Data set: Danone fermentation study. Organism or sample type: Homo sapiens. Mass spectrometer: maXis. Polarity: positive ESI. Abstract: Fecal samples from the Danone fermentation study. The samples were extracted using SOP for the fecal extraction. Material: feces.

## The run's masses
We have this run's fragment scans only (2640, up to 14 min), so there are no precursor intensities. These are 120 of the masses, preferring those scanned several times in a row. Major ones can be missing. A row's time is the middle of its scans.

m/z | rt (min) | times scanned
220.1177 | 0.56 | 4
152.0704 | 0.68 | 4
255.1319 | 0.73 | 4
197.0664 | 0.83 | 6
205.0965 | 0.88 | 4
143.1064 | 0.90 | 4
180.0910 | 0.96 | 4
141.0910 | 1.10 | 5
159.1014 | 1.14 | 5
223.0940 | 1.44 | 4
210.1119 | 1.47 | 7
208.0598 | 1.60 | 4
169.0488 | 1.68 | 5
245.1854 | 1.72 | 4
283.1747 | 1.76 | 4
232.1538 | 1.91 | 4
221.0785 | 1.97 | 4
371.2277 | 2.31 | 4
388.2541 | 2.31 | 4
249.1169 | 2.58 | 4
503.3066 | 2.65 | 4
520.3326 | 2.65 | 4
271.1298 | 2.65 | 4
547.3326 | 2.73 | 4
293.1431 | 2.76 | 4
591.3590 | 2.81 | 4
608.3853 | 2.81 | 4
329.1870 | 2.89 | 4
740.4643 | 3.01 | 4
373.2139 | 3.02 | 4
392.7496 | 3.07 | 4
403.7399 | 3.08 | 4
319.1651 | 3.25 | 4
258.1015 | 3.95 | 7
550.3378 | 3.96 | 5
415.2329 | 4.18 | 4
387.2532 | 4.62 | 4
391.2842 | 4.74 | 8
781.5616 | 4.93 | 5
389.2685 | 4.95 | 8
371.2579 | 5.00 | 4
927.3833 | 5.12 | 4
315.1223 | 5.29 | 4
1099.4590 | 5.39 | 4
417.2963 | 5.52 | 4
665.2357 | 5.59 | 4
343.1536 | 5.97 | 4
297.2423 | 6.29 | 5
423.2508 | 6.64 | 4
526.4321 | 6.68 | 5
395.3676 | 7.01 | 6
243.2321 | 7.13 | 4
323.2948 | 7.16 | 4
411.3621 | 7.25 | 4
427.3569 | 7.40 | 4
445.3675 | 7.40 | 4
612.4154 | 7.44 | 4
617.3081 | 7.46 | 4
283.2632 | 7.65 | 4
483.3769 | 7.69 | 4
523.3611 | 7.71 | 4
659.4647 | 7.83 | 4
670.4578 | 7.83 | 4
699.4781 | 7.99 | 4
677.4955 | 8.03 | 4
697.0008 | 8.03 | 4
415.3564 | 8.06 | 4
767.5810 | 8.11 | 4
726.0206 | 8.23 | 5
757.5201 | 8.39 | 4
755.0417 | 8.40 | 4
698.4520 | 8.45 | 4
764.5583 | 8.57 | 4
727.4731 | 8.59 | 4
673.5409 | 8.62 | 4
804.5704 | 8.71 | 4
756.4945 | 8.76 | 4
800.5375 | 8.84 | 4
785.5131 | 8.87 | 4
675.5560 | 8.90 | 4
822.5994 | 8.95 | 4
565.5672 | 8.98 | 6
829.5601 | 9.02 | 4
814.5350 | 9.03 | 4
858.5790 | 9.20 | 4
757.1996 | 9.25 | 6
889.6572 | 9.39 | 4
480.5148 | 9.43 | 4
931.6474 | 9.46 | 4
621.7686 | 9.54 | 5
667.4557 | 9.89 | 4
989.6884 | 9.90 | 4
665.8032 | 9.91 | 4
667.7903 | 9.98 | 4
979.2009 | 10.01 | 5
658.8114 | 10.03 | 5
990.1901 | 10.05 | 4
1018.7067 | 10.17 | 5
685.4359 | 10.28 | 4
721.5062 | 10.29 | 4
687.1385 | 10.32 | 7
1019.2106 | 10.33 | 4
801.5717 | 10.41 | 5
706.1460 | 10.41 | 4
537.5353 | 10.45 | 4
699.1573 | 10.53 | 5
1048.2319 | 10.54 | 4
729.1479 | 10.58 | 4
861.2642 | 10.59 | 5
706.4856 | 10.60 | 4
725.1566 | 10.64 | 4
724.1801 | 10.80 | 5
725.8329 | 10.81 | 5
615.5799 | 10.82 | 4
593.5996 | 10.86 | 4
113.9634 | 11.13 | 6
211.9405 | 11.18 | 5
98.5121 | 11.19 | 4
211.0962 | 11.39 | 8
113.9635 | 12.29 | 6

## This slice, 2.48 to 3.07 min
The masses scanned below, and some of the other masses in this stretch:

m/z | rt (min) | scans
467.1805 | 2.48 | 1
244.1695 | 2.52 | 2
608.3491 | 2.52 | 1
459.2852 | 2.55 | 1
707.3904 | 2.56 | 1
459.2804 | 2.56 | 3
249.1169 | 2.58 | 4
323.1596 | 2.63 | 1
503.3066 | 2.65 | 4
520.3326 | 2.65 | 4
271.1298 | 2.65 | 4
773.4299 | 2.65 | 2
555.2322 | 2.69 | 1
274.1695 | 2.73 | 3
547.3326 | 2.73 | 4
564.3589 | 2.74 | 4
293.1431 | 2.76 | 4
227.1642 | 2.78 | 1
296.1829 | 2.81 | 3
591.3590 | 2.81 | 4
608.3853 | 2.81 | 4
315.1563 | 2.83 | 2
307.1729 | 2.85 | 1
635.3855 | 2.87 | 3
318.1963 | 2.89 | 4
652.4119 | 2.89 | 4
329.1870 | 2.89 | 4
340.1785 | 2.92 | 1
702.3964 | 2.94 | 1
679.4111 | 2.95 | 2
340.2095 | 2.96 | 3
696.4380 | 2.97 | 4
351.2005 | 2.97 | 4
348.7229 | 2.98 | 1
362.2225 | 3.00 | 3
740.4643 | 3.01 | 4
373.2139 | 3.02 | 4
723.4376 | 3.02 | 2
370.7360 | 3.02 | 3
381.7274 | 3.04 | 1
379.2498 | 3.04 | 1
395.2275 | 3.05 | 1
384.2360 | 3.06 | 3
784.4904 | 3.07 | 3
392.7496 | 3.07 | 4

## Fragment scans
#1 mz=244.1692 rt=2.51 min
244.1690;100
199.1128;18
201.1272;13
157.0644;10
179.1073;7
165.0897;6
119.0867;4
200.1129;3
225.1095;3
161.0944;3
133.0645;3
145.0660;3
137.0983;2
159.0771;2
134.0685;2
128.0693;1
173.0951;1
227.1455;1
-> Ion formula C16H22NO+; adduct and structure open.

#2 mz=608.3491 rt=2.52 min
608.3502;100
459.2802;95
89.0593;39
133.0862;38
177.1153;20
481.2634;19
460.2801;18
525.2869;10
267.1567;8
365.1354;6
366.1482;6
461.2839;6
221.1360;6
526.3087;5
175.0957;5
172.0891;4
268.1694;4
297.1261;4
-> Low-mass fragments fit 133.0862 C6H13O3+, 89.0593 C4H9O2+. Commonly read as 133.0862 (polyethylene glycol unit), 89.0593 (polyethylene glycol unit), though other structures fit. No confident formula. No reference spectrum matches.

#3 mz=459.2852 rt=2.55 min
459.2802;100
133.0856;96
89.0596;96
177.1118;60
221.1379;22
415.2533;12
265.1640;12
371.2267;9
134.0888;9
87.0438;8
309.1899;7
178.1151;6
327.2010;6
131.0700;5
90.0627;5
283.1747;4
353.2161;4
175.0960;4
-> Low-mass fragments fit 133.0856 C6H13O3+, 131.0700 C6H11O3+, 89.0596 C4H9O2+, 87.0438 C4H7O2+. Commonly read as 133.0856 (polyethylene glycol unit), 89.0596 (polyethylene glycol unit), though other structures fit. No confident formula. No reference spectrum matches.

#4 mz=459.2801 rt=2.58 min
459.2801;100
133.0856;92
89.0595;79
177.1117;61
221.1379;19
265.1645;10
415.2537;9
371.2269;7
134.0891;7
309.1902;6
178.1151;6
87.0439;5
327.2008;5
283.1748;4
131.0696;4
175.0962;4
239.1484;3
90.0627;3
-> C20H42O11, seen as [M+H]+. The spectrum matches decaethylene glycol, OCCOCCOCCOCCOCCOCCOCCOCCOCCOCCO (MSI level 2). Regioisomers cannot be ruled out by MS2. Class: Organic oxygen compounds / Organooxygen compounds.
Peak formulas, by exact mass: 459.2801 C20H43O11+ (precursor); 415.2537 C18H39O10+ loss of C2H4O; 371.2269 C16H35O9+ (*OCCOCCOCCOCCOCCOCCOCCOCCO); 327.2008 C14H31O8+ (*OCCOCCOCCOCCOCCOCCOCCO); 309.1902 C14H29O7+ (*CCOCCOCCOCCOCCOCCOCCO); 283.1748 C12H27O7+ (*OCCOCCOCCOCCOCCOCCO); 265.1645 C12H25O6+ (*CCOCCOCCOCCOCCOCCO); 239.1484 C10H23O6+ (*OCCOCCOCCOCCOCCO); 221.1379 C10H21O5+ (*CCOCCOCCOCCOCCO); 177.1117 C8H17O4+ (*CCOCCOCCOCCO); 175.0962 C8H15O4+; 133.0856 C6H13O3+ (*CCOCCOCCO); 131.0696 C6H11O3+; 89.0595 C4H9O2+ (*CCOCCO); 87.0439 C4H7O2+

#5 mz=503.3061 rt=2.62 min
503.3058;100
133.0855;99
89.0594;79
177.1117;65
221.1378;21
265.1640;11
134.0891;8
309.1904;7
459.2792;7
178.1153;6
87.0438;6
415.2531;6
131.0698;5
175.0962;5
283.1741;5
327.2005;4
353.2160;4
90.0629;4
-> [M+H]+, C22H46O12, OCCOCCOCCOCCOCCOCCOCCOCCOCCOCCOCCO, undecaethylene glycol [level 2] No standard was run, so an isomer is possible. (Organic oxygen compounds > Organooxygen compounds).
Peak formulas, by exact mass: 503.3058 C22H47O12+ (precursor); 327.2005 C14H31O8+ (*OCCOCCOCCOCCOCCOCCOCCO); 283.1741 C12H27O7+ (*OCCOCCOCCOCCOCCOCCO); 265.1640 C12H25O6+ (*CCOCCOCCOCCOCCOCCO); 221.1378 C10H21O5+ (*CCOCCOCCOCCOCCO); 177.1117 C8H17O4+ (*CCOCCOCCOCCO); 175.0962 C8H15O4+; 133.0855 C6H13O3+ (*CCOCCOCCO); 131.0698 C6H11O3+; 89.0594 C4H9O2+ (*CCOCCO); 87.0438 C4H7O2+

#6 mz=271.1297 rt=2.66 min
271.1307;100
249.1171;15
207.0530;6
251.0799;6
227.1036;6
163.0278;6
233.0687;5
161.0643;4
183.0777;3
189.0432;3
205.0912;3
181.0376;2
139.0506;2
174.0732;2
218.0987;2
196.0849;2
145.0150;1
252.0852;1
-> Likely calcium adduct ion: CaC9H24N2O3Na+. (p = 0.55)

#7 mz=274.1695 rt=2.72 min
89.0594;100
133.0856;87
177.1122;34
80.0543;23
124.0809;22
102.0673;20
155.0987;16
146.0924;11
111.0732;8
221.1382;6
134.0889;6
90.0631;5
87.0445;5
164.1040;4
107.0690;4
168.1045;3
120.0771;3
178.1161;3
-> No confident formula. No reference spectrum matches.

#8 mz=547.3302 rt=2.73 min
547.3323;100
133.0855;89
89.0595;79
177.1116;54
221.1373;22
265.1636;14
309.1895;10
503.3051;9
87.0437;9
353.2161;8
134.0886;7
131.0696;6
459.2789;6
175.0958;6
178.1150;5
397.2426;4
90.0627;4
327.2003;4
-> Ion formula C24H51O13+; adduct and structure open. (p = 0.99). Class: Organooxygen compounds.
Peak formulas, by exact mass: 547.3323 C24H51O13+ (precursor); 503.3051 C22H47O12+ loss of C2H4O; 459.2789 C20H43O11+ loss of C4H8O2; 397.2426 C18H37O9+; 353.2161 C16H33O8+; 327.2003 C14H31O8+; 309.1895 C14H29O7+; 265.1636 C12H25O6+; 221.1373 C10H21O5+; 177.1116 C8H17O4+; 175.0958 C8H15O4+; 133.0855 C6H13O3+; 131.0696 C6H11O3+; 89.0595 C4H9O2+; 87.0437 C4H7O2+

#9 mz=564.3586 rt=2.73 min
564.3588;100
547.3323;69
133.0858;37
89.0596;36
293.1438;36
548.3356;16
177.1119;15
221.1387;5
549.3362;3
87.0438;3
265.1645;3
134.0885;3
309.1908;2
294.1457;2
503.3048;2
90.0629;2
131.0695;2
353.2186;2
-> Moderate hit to dodecaethylene glycol, OCCOCCOCCOCCOCCOCCOCCOCCOCCOCCOCCOCCO; C24H50O13 as [M+NH4]+. The formula is firmer than the structure. Belongs to Organooxygen compounds.
Peak formulas, by exact mass: 564.3588 C24H54NO13+ (precursor); 547.3323 C24H51O13+ loss of NH3; 503.3048 C22H47O12+ loss of C2H7NO; 309.1908 C14H29O7+; 265.1645 C12H25O6+; 221.1387 C10H21O5+; 177.1119 C8H17O4+; 133.0858 C6H13O3+; 131.0695 C6H11O3+; 89.0596 C4H9O2+; 87.0438 C4H7O2+

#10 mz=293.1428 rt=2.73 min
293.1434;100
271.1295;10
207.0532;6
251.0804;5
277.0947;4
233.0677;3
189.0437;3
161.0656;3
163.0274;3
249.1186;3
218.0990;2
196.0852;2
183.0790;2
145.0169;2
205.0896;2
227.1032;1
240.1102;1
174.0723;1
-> Likely calcium adduct ion: CaC15H25O3+. (p = 0.55)

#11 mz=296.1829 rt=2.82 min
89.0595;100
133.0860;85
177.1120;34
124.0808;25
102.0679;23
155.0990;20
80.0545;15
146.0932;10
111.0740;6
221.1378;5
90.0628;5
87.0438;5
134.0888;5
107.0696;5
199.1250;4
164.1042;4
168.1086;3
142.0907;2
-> Low-mass fragments fit 133.0860 C6H13O3+, 89.0595 C4H9O2+, 87.0438 C4H7O2+. Commonly read as 133.0860 (polyethylene glycol unit), 89.0595 (polyethylene glycol unit), though other structures fit. No confident formula. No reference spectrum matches.

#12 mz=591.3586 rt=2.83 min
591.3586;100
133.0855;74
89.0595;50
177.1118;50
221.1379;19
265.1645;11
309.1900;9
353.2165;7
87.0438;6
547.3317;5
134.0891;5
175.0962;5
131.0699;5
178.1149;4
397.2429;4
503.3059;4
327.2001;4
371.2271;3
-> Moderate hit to HO-PEG13-OH, C(COCCOCCO)OCCOCCOCCOCCOCCOCCOCCOCCOCCOCCO; C26H54O14 as [M+H]+. The formula is firmer than the structure.
Peak formulas, by exact mass: 591.3586 C26H55O14+ (precursor); 265.1645 C12H25O6+; 221.1379 C10H21O5+; 177.1118 C8H17O4+; 175.0962 C8H15O4+; 133.0855 C6H13O3+; 131.0699 C6H11O3+; 89.0595 C4H9O2+; 87.0438 C4H7O2+

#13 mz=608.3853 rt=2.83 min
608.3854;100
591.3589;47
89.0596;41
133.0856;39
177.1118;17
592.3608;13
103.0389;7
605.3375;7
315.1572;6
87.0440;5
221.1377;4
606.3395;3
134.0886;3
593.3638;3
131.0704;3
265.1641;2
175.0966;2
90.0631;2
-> Comes out with scan 12, and the two masses fit one molecule, C26H54O14, as [M+H]+ there and [M+NH4]+ here. [M+NH4]+ of C26H54O14, probably HO-PEG13-OH, OCCOCCOCCOCCOCCOCCOCCOCCOCCOCCOCCOCCOCCO. (p = 0.86). Class: Organooxygen compounds.
Structure candidates for C26H54O14 [M+NH4]+, most likely first: HO-PEG13-OH, OCCOCCOCCOCCOCCOCCOCCOCCOCCOCCOCCOCCOCCO, p=0.86; other, p=0.14
Peak formulas, by exact mass: 608.3854 C26H58NO14+ (precursor); 591.3589 C26H55O14+ loss of NH3; 265.1641 C12H25O6+ (*CCOCCOCCOCCOCCOCCO); 221.1377 C10H21O5+ (*CCOCCOCCOCCOCCO); 177.1118 C8H17O4+ (*CCOCCOCCOCCO); 175.0966 C8H15O4+; 133.0856 C6H13O3+ (*CCOCCOCCO); 131.0704 C6H11O3+; 103.0389 C4H7O3+; 89.0596 C4H9O2+ (*CCOCCO); 87.0440 C4H7O2+

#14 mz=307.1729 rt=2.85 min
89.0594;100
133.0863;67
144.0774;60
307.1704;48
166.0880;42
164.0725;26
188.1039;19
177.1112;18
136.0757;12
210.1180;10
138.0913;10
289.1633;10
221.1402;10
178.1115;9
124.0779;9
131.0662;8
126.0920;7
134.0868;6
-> Low-mass fragments fit 138.0913 C8H12NO+, 136.0757 C8H10NO+, 89.0594 C4H9O2+. Commonly read as 89.0594 (polyethylene glycol unit), though other structures fit. No confident formula. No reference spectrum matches.

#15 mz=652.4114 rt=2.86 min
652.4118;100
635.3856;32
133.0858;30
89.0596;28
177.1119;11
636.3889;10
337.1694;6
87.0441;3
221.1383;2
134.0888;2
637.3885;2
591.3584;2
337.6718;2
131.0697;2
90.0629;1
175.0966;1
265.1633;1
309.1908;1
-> C28H58O15, [M+NH4]+: HO-PEG14-OH or an isomer (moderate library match). OCCOCCOCCOCCOCCOCCOCCOCCOCCOCCOCCOCCOCCOCCO.
Peak formulas, by exact mass: 652.4118 C28H62NO15+ (precursor); 635.3856 C28H59O15+ loss of NH3; 221.1383 C10H21O5+; 177.1119 C8H17O4+; 175.0966 C8H15O4+; 133.0858 C6H13O3+; 131.0697 C6H11O3+; 89.0596 C4H9O2+; 87.0441 C4H7O2+

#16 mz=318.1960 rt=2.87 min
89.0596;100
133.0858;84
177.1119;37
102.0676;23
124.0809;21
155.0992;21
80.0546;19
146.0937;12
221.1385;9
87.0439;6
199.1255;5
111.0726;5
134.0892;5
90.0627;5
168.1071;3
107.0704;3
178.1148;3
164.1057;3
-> Low-mass fragments fit 89.0596 C4H9O2+, 87.0439 C4H7O2+. Commonly read as 89.0596 (polyethylene glycol unit), though other structures fit. No confident formula. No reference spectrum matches.

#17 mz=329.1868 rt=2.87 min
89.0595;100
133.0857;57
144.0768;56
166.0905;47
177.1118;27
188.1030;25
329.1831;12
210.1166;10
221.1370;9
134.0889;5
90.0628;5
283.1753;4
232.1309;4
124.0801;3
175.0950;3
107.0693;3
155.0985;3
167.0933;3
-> Low-mass fragments fit 133.0857 C6H13O3+, 89.0595 C4H9O2+. Commonly read as 133.0857 (polyethylene glycol unit), 89.0595 (polyethylene glycol unit), though other structures fit. No confident formula. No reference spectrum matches.

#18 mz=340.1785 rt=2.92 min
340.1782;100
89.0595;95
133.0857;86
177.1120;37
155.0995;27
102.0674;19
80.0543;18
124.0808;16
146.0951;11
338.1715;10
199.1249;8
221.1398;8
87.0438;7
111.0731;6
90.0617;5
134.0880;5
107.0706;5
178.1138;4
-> Low-mass fragments fit 133.0857 C6H13O3+, 107.0706 C4H11O3+, 89.0595 C4H9O2+, 87.0438 C4H7O2+. Commonly read as 133.0857 (polyethylene glycol unit), 89.0595 (polyethylene glycol unit), though other structures fit. Formula candidates: C14H30NO6S+ 0.15. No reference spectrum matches.

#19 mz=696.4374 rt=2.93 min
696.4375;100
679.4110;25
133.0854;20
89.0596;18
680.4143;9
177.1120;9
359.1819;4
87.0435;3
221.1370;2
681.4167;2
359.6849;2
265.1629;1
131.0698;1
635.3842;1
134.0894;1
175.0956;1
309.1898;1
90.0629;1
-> [M+NH4]+ of C30H62O16, probably HO-PEG15-OH, OCCOCCOCCOCCOCCOCCOCCOCCOCCOCCOCCOCCOCCOCCOCCO. (p = 0.76). Class: Organooxygen compounds.
Structure candidates for C30H62O16 [M+NH4]+, most likely first: HO-PEG15-OH, OCCOCCOCCOCCOCCOCCOCCOCCOCCOCCOCCOCCOCCOCCOCCO, p=0.76; other, p=0.24
Peak formulas, by exact mass: 696.4375 C30H66NO16+ (precursor); 679.4110 C30H63O16+ loss of NH3; 635.3842 C28H59O15+ (*OCCOCCOCCOCCOCCOCCOCCOCCOCCOCCOCCOCCOCCOCCO); 309.1898 C14H29O7+ (*CCOCCOCCOCCOCCOCCOCCO); 177.1120 C8H17O4+ (*CCOCCOCCOCCO); 175.0956 C8H15O4+; 133.0854 C6H13O3+ (*CCOCCOCCO); 131.0698 C6H11O3+; 89.0596 C4H9O2+ (*CCOCCO); 87.0435 C4H7O2+

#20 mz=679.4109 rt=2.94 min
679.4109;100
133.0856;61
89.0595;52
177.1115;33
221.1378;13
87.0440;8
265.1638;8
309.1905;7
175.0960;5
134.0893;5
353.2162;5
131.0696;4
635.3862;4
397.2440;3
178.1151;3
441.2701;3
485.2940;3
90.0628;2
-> Elutes with scan 19, and together they fit one molecule, C30H62O16, as [M+NH4]+ there and [M+H]+ here. That would make the ion C30H63O16+.
Peak formulas, by exact mass: 679.4109 C30H63O16+ (precursor); 635.3862 C28H59O15+ loss of C2H4O; 485.2940 C22H45O11+; 441.2701 C20H41O10+; 397.2440 C18H37O9+; 353.2162 C16H33O8+; 309.1905 C14H29O7+; 265.1638 C12H25O6+; 221.1378 C10H21O5+; 177.1115 C8H17O4+; 175.0960 C8H15O4+; 133.0856 C6H13O3+; 131.0696 C6H11O3+; 89.0595 C4H9O2+; 87.0440 C4H7O2+

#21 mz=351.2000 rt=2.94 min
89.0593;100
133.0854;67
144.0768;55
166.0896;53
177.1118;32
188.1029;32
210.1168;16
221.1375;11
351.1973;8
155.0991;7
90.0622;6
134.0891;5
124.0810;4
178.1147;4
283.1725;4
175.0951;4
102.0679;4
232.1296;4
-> Low-mass fragments fit 144.0768 C5H10N3O2+, 89.0593 C4H9O2+. Commonly read as 89.0593 (polyethylene glycol unit), though other structures fit. No confident formula. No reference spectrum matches.

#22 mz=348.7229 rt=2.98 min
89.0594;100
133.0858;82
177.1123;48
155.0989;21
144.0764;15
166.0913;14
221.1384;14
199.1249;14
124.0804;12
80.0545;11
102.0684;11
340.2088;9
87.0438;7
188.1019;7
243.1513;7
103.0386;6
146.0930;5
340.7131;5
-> Low-mass fragments fit 144.0764 C5H10N3O2+, 133.0858 C6H13O3+, 103.0386 C4H7O3+, 89.0594 C4H9O2+, 87.0438 C4H7O2+. Commonly read as 133.0858 (polyethylene glycol unit), 89.0594 (polyethylene glycol unit), though other structures fit. No confident formula. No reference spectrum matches.

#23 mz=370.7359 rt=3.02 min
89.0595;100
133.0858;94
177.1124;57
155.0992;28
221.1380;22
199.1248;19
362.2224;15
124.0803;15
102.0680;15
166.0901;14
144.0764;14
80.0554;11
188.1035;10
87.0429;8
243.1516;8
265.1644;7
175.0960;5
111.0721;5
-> Low-mass fragments fit 144.0764 C5H10N3O2+, 133.0858 C6H13O3+, 89.0595 C4H9O2+. Commonly read as 133.0858 (polyethylene glycol unit), 89.0595 (polyethylene glycol unit), though other structures fit. No confident formula. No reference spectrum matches.

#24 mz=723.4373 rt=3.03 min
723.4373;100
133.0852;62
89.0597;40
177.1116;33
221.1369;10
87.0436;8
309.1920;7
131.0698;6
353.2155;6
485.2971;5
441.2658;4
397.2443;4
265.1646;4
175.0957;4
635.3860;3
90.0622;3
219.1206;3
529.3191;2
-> Tentatively HO-PEG16-OH, OCCOCCOCCOCCOCCOCCOCCOCCOCCOCCOCCOCCOCCOCCOCCOCCO (C32H66O17, [M+H]+). (p = 0.70). Class: Organooxygen compounds.
Structure candidates for C32H66O17 [M+H]+, most likely first: HO-PEG16-OH, OCCOCCOCCOCCOCCOCCOCCOCCOCCOCCOCCOCCOCCOCCOCCOCCO, p=0.70; other, p=0.30
Peak formulas, by exact mass: 723.4373 C32H67O17+ (precursor); 635.3860 C28H59O15+ loss of C4H8O2; 485.2971 C22H45O11+; 397.2443 C18H37O9+; 353.2155 C16H33O8+; 265.1646 C12H25O6+; 177.1116 C8H17O4+; 175.0957 C8H15O4+; 133.0852 C6H13O3+; 131.0698 C6H11O3+; 89.0597 C4H9O2+; 87.0436 C4H7O2+

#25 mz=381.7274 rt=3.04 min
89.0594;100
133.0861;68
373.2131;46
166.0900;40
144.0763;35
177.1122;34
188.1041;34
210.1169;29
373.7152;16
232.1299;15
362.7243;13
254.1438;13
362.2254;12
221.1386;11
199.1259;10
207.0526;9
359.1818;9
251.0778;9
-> Low-mass fragments fit 144.0763 C5H10N3O2+, 133.0861 C6H13O3+, 89.0594 C4H9O2+. Commonly read as 133.0861 (polyethylene glycol unit), 89.0594 (polyethylene glycol unit), though other structures fit. No confident formula. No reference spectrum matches.

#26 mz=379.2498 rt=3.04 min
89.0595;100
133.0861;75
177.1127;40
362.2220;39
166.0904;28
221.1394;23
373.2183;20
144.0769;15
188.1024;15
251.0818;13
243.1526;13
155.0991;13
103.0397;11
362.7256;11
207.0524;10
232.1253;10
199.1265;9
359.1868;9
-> Mass differences fit NH3 to 362.2220. Low-mass fragments fit 133.0861 C6H13O3+, 89.0595 C4H9O2+. Commonly read as 133.0861 (polyethylene glycol unit), 89.0595 (polyethylene glycol unit), though other structures fit. No confident formula. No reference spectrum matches.

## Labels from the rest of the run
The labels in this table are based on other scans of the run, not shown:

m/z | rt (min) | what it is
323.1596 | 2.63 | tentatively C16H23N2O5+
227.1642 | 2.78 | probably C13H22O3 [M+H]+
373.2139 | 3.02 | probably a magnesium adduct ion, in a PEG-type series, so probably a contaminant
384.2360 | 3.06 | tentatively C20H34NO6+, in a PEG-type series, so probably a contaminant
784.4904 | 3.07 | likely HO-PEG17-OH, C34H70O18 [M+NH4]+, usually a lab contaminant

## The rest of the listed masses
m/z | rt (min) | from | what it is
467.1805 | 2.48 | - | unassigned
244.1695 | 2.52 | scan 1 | probably C16H22NO+
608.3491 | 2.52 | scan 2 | unassigned
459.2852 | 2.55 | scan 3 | unassigned
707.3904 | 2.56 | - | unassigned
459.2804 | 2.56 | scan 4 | putatively decaethylene glycol, C20H42O11 [M+H]+, usually a lab contaminant
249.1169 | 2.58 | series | probably an ethoxylated polymer, in a series with steps of C2H4O
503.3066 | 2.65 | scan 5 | putatively undecaethylene glycol, C22H46O12 [M+H]+, usually a lab contaminant
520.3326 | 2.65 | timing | probably [M+NH4]+ of the molecule that gives 503.3066 (putatively undecaethylene glycol), usually a lab contaminant
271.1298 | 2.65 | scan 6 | probably a calcium adduct ion, in a PEG-type series, so probably a contaminant
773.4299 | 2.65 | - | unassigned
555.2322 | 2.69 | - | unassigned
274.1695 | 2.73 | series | probably an ethoxylated polymer, in a series with steps of C2H4O
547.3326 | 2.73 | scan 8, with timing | probably [M+H]+ of the molecule that gives 564.3589 (tentatively dodecaethylene glycol or an isomer), usually a lab contaminant
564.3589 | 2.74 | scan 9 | tentatively dodecaethylene glycol or an isomer, C24H50O13 [M+NH4]+, usually a lab contaminant
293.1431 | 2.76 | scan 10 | probably a calcium adduct ion, in a PEG-type series, so probably a contaminant
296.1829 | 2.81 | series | probably an ethoxylated polymer, in a series with steps of C2H4O
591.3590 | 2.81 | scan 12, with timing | probably [M+H]+ of the molecule that gives 608.3853 (likely HO-PEG13-OH), usually a lab contaminant
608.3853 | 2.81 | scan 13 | likely HO-PEG13-OH, C26H54O14 [M+NH4]+, usually a lab contaminant
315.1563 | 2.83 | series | probably an ethoxylated polymer, in a series with steps of C2H4O
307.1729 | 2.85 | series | probably an ethoxylated polymer, in a series with steps of C2H4O
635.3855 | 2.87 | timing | probably [M+H]+ of the molecule that gives 652.4119 (tentatively HO-PEG14-OH or an isomer), usually a lab contaminant
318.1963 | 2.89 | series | probably an ethoxylated polymer, in a series with steps of C2H4O
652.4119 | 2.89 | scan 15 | tentatively HO-PEG14-OH or an isomer, C28H58O15 [M+NH4]+, usually a lab contaminant
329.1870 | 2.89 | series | probably an ethoxylated polymer, in a series with steps of C2H4O
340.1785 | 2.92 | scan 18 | unassigned
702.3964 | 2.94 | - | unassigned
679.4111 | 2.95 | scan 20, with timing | probably [M+H]+ of the molecule that gives 696.4380 (likely HO-PEG15-OH), usually a lab contaminant
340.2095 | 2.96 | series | probably an ethoxylated polymer, in a series with steps of C2H4O
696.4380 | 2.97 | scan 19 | likely HO-PEG15-OH, C30H62O16 [M+NH4]+, usually a lab contaminant
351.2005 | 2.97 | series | probably an ethoxylated polymer, in a series with steps of C2H4O
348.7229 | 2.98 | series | probably an ethoxylated polymer, in a series with steps of C2H4O
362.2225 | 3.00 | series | probably an ethoxylated polymer, in a series with steps of C2H4O
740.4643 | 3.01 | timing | probably [M+NH4]+ of the molecule that gives 723.4376 (tentatively HO-PEG16-OH), usually a lab contaminant
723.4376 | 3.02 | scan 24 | tentatively HO-PEG16-OH, C32H66O17 [M+H]+, usually a lab contaminant
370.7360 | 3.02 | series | probably an ethoxylated polymer, in a series with steps of C2H4O
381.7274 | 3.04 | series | probably an ethoxylated polymer, in a series with steps of C2H4O
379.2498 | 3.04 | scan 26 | unassigned
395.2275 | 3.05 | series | probably an ethoxylated polymer, in a series with steps of C2H4O
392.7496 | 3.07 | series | probably an ethoxylated polymer, in a series with steps of C2H4O

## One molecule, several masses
- At 2.65 min, 2 masses probably come from one molecule, putatively undecaethylene glycol (C22H46O12), usually a lab contaminant: 503.3066 [M+H]+ and 520.3326 [M+NH4]+.
- At 2.74 min, 2 masses probably come from one molecule, tentatively dodecaethylene glycol or an isomer (C24H50O13), usually a lab contaminant: 564.3589 [M+NH4]+ and 547.3326 [M+H]+.
- At 2.81 min, 2 masses probably come from one molecule, likely HO-PEG13-OH (C26H54O14), usually a lab contaminant: 608.3853 [M+NH4]+ and 591.3590 [M+H]+.
- At 2.89 min, 2 masses probably come from one molecule, tentatively HO-PEG14-OH or an isomer (C28H58O15), usually a lab contaminant: 652.4119 [M+NH4]+ and 635.3855 [M+H]+.
- At 2.97 min, 2 masses probably come from one molecule, likely HO-PEG15-OH (C30H62O16), usually a lab contaminant: 696.4380 [M+NH4]+ and 679.4111 [M+H]+.
- At 3.02 min, 2 masses probably come from one molecule, tentatively HO-PEG16-OH (C32H66O17), usually a lab contaminant: 723.4376 [M+H]+ and 740.4643 [M+NH4]+.